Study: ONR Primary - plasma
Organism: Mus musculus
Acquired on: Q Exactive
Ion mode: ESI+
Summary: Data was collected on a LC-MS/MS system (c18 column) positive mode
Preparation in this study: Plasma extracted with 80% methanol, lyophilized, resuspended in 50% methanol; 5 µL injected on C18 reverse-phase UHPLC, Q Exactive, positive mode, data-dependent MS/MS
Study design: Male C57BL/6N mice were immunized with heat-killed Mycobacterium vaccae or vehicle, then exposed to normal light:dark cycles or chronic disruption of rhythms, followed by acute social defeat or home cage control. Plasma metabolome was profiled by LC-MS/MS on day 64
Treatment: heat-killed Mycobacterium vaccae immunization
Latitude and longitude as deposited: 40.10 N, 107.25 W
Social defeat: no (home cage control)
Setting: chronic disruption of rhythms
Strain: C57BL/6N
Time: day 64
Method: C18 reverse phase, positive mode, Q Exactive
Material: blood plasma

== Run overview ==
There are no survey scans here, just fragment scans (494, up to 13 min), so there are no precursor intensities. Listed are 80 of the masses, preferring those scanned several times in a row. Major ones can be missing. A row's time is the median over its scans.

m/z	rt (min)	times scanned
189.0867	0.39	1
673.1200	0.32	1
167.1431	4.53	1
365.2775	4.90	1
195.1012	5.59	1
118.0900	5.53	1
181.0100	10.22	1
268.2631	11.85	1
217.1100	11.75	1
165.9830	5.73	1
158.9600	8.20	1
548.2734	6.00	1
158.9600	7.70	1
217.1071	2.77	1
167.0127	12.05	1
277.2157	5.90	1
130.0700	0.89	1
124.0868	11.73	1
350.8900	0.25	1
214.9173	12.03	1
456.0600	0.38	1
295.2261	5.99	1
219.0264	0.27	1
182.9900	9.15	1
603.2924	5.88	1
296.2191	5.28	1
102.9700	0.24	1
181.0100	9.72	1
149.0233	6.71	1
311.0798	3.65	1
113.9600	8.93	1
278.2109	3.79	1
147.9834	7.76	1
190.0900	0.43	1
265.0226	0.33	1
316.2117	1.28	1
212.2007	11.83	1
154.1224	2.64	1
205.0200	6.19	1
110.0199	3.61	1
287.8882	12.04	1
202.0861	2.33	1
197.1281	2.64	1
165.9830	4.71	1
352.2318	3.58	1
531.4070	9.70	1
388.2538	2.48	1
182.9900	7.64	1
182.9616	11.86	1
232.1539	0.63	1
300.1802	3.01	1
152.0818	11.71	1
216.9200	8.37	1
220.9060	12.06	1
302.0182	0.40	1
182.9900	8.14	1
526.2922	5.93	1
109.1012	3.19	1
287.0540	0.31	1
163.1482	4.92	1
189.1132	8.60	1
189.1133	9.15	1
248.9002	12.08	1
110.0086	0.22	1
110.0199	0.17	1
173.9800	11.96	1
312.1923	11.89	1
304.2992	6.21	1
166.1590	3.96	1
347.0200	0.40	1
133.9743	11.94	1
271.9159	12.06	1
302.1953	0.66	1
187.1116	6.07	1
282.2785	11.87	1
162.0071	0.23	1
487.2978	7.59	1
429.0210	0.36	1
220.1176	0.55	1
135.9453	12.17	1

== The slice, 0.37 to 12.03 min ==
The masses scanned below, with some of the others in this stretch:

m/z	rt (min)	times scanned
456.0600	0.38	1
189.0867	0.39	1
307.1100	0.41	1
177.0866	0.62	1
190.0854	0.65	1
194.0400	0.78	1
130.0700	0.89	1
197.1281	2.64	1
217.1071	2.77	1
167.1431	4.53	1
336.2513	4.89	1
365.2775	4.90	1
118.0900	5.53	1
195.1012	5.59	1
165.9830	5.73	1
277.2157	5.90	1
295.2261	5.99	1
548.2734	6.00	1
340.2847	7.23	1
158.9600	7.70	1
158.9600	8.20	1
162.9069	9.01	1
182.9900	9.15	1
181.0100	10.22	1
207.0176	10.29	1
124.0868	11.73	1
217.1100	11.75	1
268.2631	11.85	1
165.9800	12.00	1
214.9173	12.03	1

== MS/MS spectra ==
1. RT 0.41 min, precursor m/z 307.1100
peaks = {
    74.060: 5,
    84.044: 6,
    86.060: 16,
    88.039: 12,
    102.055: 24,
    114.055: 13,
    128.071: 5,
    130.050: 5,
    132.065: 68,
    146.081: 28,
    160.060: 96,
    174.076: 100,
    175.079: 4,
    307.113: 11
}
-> Fragments with one fitting formula: 146.081 C6H12NO3+, 132.065 C5H10NO3+, 130.050 C5H8NO3+, 114.055 C5H8NO2+, 102.055 C4H8NO2+, 88.039 C3H6NO2+, 86.060 C4H8NO+, 84.044 C4H6NO+, 74.060 C3H8NO+.

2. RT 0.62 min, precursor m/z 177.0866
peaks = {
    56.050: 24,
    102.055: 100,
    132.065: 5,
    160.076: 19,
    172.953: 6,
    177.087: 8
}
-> Tentatively Ethylenediaminediacetic acid, O=C(O)CNCCNCC(=O)O (C6H12N2O4, [M+H]+).
Fragment ions: 177.087: C6H13N2O4+ precursor; 132.065: C5H10NO3+ (CH3NO lost); 102.055: C4H8NO2+ (C2H5NO2 lost); 56.050: C3H6N+
Possible structures for C6H12N2O4 [M+H]+ (probability): Ethylenediaminediacetic acid, O=C(O)CNCCNCC(=O)O (70%); 2-[2-aminoethyl(carboxymethyl)amino]acetic acid, NCCN(CC(=O)O)CC(=O)O (11%); something else (19%)

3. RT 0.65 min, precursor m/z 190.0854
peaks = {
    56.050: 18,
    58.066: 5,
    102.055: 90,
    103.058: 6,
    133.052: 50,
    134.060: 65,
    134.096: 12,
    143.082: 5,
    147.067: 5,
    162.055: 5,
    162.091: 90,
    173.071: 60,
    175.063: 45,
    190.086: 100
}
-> Losses from the precursor: CO to 162.091. Candidate ion formulas, none certain: C11H12NO2+ 0.63. The first would be C11H11NO2 as [M+H]+. Assuming C11H12NO2+: fragments: 162.091 C10H12NO+, 162.055 C9H8NO2+, 134.096 C9H12N+, 134.060 C8H8NO+, 102.055 C4H8NO2+, 58.066 C3H8N+, 56.050 C3H6N+.

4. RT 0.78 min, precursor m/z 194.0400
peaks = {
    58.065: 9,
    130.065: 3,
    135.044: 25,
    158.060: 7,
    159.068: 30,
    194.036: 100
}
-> No annotation.

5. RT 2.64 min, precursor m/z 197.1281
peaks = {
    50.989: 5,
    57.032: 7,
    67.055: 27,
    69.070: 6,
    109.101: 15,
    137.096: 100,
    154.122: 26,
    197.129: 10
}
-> C10H17N2O2+; most likely C10H16N2O2 as [M+H]+. No structure assigned.
Fragment ions: 197.129: C10H17N2O2+ precursor; 154.122: C9H16NO+ (HNCO lost); 137.096: C9H13O+ (CH4N2O lost); 109.101: C8H13+ (C2H4N2O2 lost); 69.070: C5H9+; 67.055: C5H7+

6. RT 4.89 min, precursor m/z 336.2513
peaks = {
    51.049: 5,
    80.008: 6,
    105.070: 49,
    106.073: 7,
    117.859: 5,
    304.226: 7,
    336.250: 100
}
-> Losses from the precursor: CH4O to 304.226. Fragments with one fitting formula: 105.070 C8H9+.

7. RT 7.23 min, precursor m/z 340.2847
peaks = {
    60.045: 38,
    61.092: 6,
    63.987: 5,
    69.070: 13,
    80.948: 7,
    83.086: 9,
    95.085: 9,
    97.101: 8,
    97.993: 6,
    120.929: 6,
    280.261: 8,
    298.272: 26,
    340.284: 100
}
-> Ion formula C20H38NO3+; adduct and structure open. A better scan would help confirm this.
Fragment ions: 340.284: C20H38NO3+ precursor; 97.101: C7H13+; 95.085: C7H11+; 83.086: C6H11+; 69.070: C5H9+; 60.045: C2H6NO+

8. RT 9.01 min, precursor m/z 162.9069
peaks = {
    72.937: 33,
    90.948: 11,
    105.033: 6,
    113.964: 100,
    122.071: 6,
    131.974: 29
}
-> Likely inorganic or metal-containing ion.

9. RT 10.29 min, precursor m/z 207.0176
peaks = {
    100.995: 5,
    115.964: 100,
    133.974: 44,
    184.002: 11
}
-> Likely inorganic or metal-containing ion.

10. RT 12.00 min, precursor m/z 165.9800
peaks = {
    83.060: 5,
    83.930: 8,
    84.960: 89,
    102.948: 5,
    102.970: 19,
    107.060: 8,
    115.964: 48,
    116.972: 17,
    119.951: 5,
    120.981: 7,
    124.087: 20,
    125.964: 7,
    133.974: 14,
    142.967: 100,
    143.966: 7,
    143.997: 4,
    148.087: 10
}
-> Likely inorganic or metal-containing ion.

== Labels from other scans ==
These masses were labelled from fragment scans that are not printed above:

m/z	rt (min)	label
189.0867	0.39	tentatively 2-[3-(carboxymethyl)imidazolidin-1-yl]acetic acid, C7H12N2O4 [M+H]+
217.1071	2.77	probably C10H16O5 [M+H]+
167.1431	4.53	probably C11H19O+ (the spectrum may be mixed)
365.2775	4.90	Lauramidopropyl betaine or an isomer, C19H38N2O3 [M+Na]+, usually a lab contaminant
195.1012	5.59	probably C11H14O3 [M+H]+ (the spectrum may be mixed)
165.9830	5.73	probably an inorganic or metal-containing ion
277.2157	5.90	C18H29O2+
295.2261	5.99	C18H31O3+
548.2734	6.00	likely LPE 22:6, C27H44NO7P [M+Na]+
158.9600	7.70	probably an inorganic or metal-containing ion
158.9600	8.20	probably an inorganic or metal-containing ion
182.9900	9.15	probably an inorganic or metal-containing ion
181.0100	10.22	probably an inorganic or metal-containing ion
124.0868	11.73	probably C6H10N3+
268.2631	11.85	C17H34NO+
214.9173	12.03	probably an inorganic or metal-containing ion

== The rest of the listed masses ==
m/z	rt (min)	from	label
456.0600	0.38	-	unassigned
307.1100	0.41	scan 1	unassigned
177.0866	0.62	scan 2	tentatively Ethylenediaminediacetic acid, C6H12N2O4 [M+H]+
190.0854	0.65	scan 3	unassigned
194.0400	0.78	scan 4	unassigned
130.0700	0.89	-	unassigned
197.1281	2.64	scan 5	probably C10H16N2O2 [M+H]+
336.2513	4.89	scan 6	unassigned
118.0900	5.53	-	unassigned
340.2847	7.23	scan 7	probably C20H38NO3+
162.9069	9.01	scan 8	probably an inorganic or metal-containing ion
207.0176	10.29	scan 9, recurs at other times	probably an inorganic or metal-containing ion (perhaps background, or a peak's tail)
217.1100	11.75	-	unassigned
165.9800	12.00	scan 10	probably an inorganic or metal-containing ion